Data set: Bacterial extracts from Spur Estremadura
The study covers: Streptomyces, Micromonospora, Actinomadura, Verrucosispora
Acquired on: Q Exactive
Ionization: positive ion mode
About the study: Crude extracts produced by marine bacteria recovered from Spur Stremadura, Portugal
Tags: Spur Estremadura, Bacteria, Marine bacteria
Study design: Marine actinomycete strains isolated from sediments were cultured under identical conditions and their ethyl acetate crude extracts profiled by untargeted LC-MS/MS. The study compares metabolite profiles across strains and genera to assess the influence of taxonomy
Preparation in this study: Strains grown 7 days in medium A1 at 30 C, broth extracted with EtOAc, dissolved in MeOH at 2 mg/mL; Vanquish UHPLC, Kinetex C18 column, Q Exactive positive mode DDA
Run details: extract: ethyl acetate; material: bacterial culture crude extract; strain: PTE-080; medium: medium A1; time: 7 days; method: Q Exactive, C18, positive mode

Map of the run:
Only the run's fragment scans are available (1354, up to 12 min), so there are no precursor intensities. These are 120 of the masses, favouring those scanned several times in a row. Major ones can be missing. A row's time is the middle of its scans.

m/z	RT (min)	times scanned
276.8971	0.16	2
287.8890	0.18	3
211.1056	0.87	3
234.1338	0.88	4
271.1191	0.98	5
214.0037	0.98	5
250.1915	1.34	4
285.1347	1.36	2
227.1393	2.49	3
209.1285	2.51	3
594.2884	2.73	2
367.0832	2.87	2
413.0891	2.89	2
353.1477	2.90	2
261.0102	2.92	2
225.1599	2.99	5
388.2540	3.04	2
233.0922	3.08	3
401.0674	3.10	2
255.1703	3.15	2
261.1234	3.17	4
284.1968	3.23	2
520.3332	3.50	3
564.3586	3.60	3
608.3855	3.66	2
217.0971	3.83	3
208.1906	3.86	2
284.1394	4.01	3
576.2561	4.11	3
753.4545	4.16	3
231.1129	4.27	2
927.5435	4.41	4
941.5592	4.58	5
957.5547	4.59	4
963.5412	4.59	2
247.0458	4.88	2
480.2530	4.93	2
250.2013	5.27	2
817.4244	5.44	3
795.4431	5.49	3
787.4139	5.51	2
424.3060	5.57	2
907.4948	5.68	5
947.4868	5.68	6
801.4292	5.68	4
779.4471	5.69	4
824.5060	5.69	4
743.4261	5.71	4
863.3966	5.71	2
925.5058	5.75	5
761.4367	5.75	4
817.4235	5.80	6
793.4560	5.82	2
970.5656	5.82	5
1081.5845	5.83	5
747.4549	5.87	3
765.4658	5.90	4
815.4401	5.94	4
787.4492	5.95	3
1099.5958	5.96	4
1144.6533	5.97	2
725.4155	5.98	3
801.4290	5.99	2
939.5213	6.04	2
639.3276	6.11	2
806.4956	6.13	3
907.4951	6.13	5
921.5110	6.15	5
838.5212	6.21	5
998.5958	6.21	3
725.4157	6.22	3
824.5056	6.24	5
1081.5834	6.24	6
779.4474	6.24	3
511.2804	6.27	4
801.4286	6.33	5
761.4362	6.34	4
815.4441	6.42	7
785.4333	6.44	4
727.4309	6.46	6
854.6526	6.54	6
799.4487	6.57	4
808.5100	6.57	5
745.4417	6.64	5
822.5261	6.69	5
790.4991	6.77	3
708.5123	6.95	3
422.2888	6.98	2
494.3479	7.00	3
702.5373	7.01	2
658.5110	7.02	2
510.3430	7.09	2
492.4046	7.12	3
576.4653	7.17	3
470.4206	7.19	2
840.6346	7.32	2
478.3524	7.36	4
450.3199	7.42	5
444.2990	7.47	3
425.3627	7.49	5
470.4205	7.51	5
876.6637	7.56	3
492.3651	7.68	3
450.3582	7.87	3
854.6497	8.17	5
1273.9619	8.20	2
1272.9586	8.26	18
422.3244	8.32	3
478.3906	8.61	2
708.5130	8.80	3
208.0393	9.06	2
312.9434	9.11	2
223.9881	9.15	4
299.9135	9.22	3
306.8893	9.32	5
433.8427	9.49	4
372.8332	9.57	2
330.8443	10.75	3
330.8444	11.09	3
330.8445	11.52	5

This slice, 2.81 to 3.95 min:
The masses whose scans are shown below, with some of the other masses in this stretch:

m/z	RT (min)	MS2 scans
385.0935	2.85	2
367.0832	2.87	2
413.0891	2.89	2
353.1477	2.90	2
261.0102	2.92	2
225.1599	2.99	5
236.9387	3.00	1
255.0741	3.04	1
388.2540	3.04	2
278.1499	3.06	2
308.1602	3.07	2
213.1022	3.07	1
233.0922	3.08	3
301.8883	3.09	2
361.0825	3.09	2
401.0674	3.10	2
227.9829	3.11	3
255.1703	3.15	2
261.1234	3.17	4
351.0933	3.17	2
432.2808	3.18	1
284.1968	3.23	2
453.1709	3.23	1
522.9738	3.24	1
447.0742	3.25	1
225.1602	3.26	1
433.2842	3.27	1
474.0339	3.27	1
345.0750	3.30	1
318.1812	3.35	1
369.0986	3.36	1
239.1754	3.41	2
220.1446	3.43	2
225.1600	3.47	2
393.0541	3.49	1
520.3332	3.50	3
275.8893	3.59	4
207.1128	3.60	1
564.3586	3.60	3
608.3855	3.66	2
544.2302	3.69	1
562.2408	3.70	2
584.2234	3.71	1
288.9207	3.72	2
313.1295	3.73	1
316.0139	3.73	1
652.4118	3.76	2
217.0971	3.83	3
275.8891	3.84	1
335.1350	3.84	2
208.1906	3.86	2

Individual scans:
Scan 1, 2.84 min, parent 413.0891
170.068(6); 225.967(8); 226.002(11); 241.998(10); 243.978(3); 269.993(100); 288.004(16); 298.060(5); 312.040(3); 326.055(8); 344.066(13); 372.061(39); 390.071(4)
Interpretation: Reads as iron adduct ion (FeC17H25O8+).

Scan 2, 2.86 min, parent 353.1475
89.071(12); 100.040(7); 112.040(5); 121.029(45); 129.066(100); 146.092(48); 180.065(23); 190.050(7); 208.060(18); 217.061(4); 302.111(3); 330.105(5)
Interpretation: Low-mass fragments fit 146.092 C5H12N3O2+, 129.066 C5H9N2O2+, 112.040 C5H6NO2+, 100.040 C4H6NO2+, 89.071 C3H9N2O+. No confident formula. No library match.

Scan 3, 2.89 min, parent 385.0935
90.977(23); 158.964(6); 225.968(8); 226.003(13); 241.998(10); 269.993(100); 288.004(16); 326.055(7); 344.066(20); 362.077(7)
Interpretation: Reads as iron adduct ion (FeC16H25O7+).

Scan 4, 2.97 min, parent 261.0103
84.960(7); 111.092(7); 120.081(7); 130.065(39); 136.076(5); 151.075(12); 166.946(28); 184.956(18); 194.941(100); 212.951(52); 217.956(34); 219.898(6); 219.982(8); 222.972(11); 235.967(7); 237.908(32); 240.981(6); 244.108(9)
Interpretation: Likely inorganic or metal-containing ion. This scan alone may not settle the call.

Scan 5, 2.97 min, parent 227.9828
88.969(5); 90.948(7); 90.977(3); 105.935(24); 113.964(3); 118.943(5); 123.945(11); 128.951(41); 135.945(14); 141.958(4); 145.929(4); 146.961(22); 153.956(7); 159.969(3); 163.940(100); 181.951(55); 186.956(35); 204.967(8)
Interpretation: Likely inorganic or metal-containing ion.

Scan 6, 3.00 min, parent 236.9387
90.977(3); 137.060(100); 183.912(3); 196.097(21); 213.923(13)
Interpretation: Likely inorganic or metal-containing ion.

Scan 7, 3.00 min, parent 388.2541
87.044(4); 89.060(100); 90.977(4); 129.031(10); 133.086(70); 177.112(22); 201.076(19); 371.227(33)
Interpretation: Likely Octaethylene glycol, OCCOCCOCCOCCOCCOCCOCCOCCO (C16H34O9, [M+NH4]+).
Candidates for C16H34O9 [M+NH4]+, with the chance of each: Octaethylene glycol, OCCOCCOCCOCCOCCOCCOCCOCCO, p=90%; not listed, p=10%
Peak formulas, by exact mass: m/z 87.044 C4H7O2+; m/z 89.060 C4H9O2+ (*CCOCCO); m/z 133.086 C6H13O3+ (*CCOCCOCCO); m/z 177.112 C8H17O4+ (*CCOCCOCCOCCO); m/z 201.076 C9H13O5+; m/z 371.227 C16H35O9+ loss of NH3

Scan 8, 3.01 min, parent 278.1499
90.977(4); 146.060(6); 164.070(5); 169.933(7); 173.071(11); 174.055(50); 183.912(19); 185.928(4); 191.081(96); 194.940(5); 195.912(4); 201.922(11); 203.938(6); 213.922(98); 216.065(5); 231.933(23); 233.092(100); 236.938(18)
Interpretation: Ion formula C14H20N3O3+; adduct and structure open. This ion alone may not settle the call.
Peak formulas, by exact mass: m/z 146.060 C9H8NO+ loss of C5H12N2O2; m/z 164.070 C9H10NO2+ loss of C5H10N2O; m/z 173.071 C10H9N2O+ loss of C4H11NO2; m/z 174.055 C10H8NO2+ loss of C4H12N2O; m/z 191.081 C10H11N2O2+ loss of C4H9NO; m/z 233.092 C12H13N2O3+ loss of C2H7N

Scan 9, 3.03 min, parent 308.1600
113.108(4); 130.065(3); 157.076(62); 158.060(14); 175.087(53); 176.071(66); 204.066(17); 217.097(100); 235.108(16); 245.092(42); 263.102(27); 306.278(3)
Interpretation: Tentative composition C15H22N3O4+.
Peak formulas, by exact mass: m/z 113.108 C6H13N2+ loss of C9H9NO4; m/z 157.076 C10H9N2+ loss of C5H13NO4; m/z 158.060 C10H8NO+ loss of C5H14N2O3; m/z 175.087 C10H11N2O+ loss of C5H11NO3; m/z 176.071 C10H10NO2+ loss of C5H12N2O2; m/z 204.066 C11H10NO3+ loss of C4H12N2O; m/z 217.097 C12H13N2O2+ loss of C3H9NO2; m/z 235.108 C12H15N2O3+ loss of C3H7NO; m/z 245.092 C13H13N2O3+; m/z 263.102 C13H15N2O4+ loss of C2H7N

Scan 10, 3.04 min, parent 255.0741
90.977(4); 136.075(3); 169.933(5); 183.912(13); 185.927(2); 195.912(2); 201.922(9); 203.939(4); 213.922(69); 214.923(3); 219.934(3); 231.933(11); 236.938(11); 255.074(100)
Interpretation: Ion formula C12H12N2NaO3+; adduct and structure open. This ion alone may not settle the call. Some main peaks are unassigned, so the spectrum may be mixed.

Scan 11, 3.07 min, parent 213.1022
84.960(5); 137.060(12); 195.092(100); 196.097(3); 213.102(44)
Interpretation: Tentative composition C13H13N2O+. This scan alone may not settle the call.
Candidates for C13H12N2O [M+H]+, with the chance of each: Cordysinin C, CC(O)c1nccc2c1[nH]c1ccccc12, p=14%; not listed, p=86%
Peak formulas, by exact mass: m/z 195.092 C13H11N2+ loss of H2O; m/z 213.102 C13H13N2O+ precursor

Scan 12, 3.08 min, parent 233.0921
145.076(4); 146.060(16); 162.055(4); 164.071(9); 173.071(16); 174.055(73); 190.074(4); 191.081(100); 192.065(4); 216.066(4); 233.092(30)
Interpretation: Ion formula C12H13N2O3+; adduct and structure open. May be an in-source fragment.
Peak formulas, by exact mass: m/z 145.076 C9H9N2+ loss of C3H4O3; m/z 146.060 C9H8NO+ loss of C3H5NO2; m/z 162.055 C9H8NO2+ loss of C3H5NO; m/z 164.071 C9H10NO2+ loss of C3H3NO; m/z 173.071 C10H9N2O+ loss of C2H4O2; m/z 174.055 C10H8NO2+ loss of C2H5NO; m/z 191.081 C10H11N2O2+ loss of C2H2O; m/z 233.092 C12H13N2O3+ precursor

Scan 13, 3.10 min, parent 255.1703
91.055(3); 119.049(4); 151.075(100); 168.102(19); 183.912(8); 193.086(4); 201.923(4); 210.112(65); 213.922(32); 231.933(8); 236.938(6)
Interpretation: Likely formula C13H19NO3 ([M+NH4]+, ion C13H23N2O3+).
Candidates for C13H19NO3 [M+NH4]+, with the chance of each: CCCC(=O)NCCc1ccc(O)c(OC)c1 (in silico), p=15%; COc1cc(CCNC(=O)C(C)C)ccc1O (in silico), p=6%; not listed, p=79%
Peak formulas, by exact mass: m/z 119.049 C8H7O+; m/z 151.075 C9H11O2+ loss of C4H12N2O; m/z 168.102 C9H14NO2+ loss of C4H9NO; m/z 210.112 C11H16NO3+ loss of C2H7N

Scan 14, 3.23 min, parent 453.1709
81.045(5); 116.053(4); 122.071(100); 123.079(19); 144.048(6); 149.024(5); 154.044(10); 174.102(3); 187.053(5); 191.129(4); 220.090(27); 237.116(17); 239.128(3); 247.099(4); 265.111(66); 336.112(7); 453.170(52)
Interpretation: Tentative composition C22H25N6O3S+.
Peak formulas, by exact mass: m/z 81.045 C4H5N2+; m/z 122.071 C6H8N3+; m/z 123.079 C6H9N3+•; m/z 144.048 C6H10NOS+; m/z 154.044 C6H8N3S+; m/z 220.090 C11H14N3S+; m/z 237.116 C11H17N4S+; m/z 265.111 C12H17N4OS+ loss of C10H8N2O2; m/z 336.112 C14H18N5O3S+ loss of C8H7N; m/z 453.170 C22H25N6O3S+ precursor

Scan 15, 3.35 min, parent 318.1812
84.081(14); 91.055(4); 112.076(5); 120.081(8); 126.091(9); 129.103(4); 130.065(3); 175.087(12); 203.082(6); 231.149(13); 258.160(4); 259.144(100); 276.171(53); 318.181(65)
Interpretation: Likely formula C17H23N3O3 ([M+H]+, ion C17H24N3O3+).
Candidates for C17H23N3O3 [M+H]+, with the chance of each: CC(=O)NCCCCC1NC(=O)C(Cc2ccccc2)NC1=O (in silico), p=17%; not listed, p=83%
Peak formulas, by exact mass: m/z 84.081 C5H10N+; m/z 91.055 C7H7+; m/z 112.076 C6H10NO+; m/z 120.081 C8H10N+ loss of C9H14N2O3; m/z 126.091 C7H12NO+ loss of C10H12N2O2; m/z 129.103 C6H13N2O+ loss of C11H11NO2; m/z 175.087 C10H11N2O+ loss of C7H13NO2; m/z 203.082 C11H11N2O2+ loss of C6H13NO; m/z 231.149 C14H19N2O+ loss of C3H5NO2; m/z 258.160 C15H20N3O+ loss of C2H4O2; m/z 259.144 C15H19N2O2+ loss of C2H5NO; m/z 276.171 C15H22N3O2+ loss of C2H2O; m/z 318.181 C17H24N3O3+ precursor

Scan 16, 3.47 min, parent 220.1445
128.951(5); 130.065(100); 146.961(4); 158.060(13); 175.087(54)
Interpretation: Ion formula C12H18N3O+; adduct and structure open.
Peak formulas, by exact mass: m/z 130.065 C9H8N+ loss of C3H10N2O; m/z 175.087 C10H11N2O+ loss of C2H7N

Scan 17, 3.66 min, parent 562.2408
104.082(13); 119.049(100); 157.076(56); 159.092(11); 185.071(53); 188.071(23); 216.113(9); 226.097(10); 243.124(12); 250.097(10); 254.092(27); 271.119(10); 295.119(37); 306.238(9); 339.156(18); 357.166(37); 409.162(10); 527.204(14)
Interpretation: Precursor loses H2O + NH3 to 527.204. Low-mass fragments fit 159.092 C10H11N2+, 157.076 C10H9N2+, 104.082 C3H10N3O+. Candidate ion formulas, none certain: C28H32N7O6+ 0.10. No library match.

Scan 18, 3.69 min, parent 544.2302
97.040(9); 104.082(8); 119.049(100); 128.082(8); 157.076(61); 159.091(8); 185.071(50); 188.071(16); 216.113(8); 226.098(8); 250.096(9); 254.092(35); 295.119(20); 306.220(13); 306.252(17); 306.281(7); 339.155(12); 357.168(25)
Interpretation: Low-mass fragments fit 159.091 C10H11N2+, 157.076 C10H9N2+, 128.082 C5H10N3O+, 104.082 C3H10N3O+, 97.040 C4H5N2O+. Candidate ion formulas, none certain: C28H38N3O4S2+ 0.24; C27H34N3O9+ 0.18. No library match.

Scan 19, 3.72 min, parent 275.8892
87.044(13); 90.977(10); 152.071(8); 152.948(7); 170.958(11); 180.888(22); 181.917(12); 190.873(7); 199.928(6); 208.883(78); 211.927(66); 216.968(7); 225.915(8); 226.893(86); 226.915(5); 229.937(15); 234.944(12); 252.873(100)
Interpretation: Likely inorganic or metal-containing ion.

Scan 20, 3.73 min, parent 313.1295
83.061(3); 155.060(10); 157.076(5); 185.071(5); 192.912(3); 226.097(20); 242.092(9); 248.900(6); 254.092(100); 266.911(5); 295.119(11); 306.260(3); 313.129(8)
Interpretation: Likely formula C16H16N4O3 ([M+H]+, ion C16H17N4O3+).
Peak formulas, by exact mass: m/z 155.060 C10H7N2+ loss of C6H10N2O3; m/z 157.076 C10H9N2+ loss of C6H8N2O3; m/z 185.071 C11H9N2O+ loss of C5H8N2O2; m/z 226.097 C13H12N3O+ loss of C3H5NO2; m/z 242.092 C13H12N3O2+ loss of C3H5NO; m/z 254.092 C14H12N3O2+ loss of C2H5NO; m/z 295.119 C16H15N4O2+ loss of H2O; m/z 313.129 C16H17N4O3+ precursor

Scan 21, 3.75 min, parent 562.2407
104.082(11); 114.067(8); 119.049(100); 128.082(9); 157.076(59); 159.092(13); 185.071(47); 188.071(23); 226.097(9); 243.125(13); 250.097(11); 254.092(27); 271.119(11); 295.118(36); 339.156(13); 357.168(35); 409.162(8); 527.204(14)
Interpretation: Precursor loses H2O + NH3 to 527.204. Low-mass fragments fit 159.092 C10H11N2+, 157.076 C10H9N2+, 128.082 C5H10N3O+, 104.082 C3H10N3O+. Candidate ion formulas, none certain: C27H36N3O10+ 0.13. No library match.

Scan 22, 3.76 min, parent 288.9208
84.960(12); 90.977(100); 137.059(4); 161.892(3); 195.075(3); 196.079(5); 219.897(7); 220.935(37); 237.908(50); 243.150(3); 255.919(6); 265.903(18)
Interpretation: Likely inorganic or metal-containing ion.

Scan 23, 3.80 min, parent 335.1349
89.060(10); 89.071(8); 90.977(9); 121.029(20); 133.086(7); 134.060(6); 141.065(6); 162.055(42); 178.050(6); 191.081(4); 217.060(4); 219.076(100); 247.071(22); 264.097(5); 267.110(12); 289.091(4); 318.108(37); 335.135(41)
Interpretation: Likely formula C15H18N4O5 ([M+H]+, ion C15H19N4O5+).
Peak formulas, by exact mass: m/z 89.060 C4H9O2+; m/z 89.071 C3H9N2O+; m/z 121.029 C7H5O2+; m/z 133.086 C6H13O3+; m/z 134.060 C8H8NO+; m/z 141.065 C6H9N2O2+ loss of C9H10N2O3; m/z 162.055 C9H8NO2+ loss of C6H11N3O3; m/z 178.050 C9H8NO3+ loss of C6H11N3O2; m/z 217.060 C11H9N2O3+ loss of C4H10N2O2; m/z 219.076 C11H11N2O3+ loss of C4H8N2O2; m/z 247.071 C12H11N2O4+ loss of C3H8N2O; m/z 264.097 C12H14N3O4+ loss of C3H5NO; m/z 318.108 C15H16N3O5+ loss of NH3; m/z 335.135 C15H19N4O5+ precursor

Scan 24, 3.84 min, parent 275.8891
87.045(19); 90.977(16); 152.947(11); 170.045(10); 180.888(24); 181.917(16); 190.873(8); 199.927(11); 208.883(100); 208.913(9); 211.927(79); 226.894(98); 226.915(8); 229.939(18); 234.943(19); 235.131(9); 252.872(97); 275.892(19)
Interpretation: Likely inorganic or metal-containing ion.

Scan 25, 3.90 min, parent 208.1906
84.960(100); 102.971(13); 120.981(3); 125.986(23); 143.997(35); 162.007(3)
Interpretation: Tentative composition C10H26NO3+. The call may need more than this one scan. Some main peaks are unassigned, so the spectrum may be mixed.

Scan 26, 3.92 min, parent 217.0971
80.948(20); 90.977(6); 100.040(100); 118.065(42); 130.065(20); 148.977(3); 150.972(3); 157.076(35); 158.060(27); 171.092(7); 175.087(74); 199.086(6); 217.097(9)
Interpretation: [M+H]+ of C12H12N2O2; best candidate, uncertain: N-Acetyl-beta-oxotryptamine, CC(=O)NCC(=O)c1c[nH]c2ccccc12.
Candidates for C12H12N2O2 [M+H]+, with the chance of each: N-Acetyl-beta-oxotryptamine, CC(=O)NCC(=O)c1c[nH]c2ccccc12, p=70%; N-[(1S)-1-(1H-indol-3-yl)-2-oxoethyl]acetamide, CC(=O)NC(C=O)c1c[nH]c2ccccc12, p=4%; not listed, p=26%
Peak formulas, by exact mass: m/z 100.040 C4H6NO2+ loss of C8H7N; m/z 118.065 C8H8N+ loss of C4H5NO2; m/z 130.065 C9H8N+ loss of C3H5NO2; m/z 157.076 C10H9N2+ loss of C2H4O2; m/z 158.060 C10H8NO+ loss of C2H5NO; m/z 171.092 C11H11N2+ loss of CH2O2; m/z 175.087 C10H11N2O+ loss of C2H2O; m/z 199.086 C12H11N2O+ loss of H2O; m/z 217.097 C12H13N2O2+ precursor

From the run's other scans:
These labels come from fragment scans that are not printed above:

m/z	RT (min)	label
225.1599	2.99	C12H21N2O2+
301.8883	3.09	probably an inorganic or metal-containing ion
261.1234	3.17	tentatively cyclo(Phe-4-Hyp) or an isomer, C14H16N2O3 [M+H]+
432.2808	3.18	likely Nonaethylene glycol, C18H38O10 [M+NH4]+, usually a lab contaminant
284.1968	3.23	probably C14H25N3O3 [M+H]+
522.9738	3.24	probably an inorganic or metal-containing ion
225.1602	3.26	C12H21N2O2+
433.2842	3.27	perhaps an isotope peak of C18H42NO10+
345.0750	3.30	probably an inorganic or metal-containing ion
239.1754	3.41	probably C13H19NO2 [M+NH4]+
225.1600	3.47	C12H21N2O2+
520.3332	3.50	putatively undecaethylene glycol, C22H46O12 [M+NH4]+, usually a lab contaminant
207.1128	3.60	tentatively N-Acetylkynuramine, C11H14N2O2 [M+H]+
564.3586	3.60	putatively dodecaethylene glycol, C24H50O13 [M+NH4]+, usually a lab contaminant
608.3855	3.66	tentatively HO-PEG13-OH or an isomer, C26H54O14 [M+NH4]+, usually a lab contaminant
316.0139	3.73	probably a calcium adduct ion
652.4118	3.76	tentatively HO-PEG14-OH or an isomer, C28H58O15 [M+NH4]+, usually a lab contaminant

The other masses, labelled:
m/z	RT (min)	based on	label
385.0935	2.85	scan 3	probably an iron adduct ion
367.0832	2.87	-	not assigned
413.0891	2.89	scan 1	probably an iron adduct ion
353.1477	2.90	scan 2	not assigned
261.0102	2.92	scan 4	probably an inorganic or metal-containing ion
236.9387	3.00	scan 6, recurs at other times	probably an inorganic or metal-containing ion (perhaps background, or a peak's tail)
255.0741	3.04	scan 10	probably C12H12N2NaO3+ (the spectrum may be mixed)
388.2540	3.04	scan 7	likely Octaethylene glycol, C16H34O9 [M+NH4]+, usually a lab contaminant
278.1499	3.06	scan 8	probably C14H20N3O3+
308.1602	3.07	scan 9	tentatively C15H22N3O4+
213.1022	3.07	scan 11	tentatively C13H13N2O+
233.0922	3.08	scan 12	C12H13N2O3+
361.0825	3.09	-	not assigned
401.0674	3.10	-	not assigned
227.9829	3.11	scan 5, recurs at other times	probably an inorganic or metal-containing ion (perhaps background, or a peak's tail)
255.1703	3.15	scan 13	probably C13H19NO3 [M+NH4]+
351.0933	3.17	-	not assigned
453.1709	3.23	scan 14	tentatively C22H25N6O3S+
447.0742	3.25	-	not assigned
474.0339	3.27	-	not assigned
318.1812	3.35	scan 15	probably C17H23N3O3 [M+H]+
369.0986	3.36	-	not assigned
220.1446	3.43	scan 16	C12H18N3O+
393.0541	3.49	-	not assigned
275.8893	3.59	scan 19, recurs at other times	probably an inorganic or metal-containing ion (perhaps background, or a peak's tail)
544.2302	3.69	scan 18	not assigned
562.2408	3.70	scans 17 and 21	not assigned
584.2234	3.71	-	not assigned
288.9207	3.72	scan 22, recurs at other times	probably an inorganic or metal-containing ion (perhaps background, or a peak's tail)
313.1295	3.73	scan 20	probably C16H16N4O3 [M+H]+
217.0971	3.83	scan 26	tentatively N-Acetyl-beta-oxotryptamine, C12H12N2O2 [M+H]+
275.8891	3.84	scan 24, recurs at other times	probably an inorganic or metal-containing ion (perhaps background, or a peak's tail)
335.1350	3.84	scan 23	probably C15H18N4O5 [M+H]+
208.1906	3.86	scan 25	tentatively C10H26NO3+ (the spectrum may be mixed)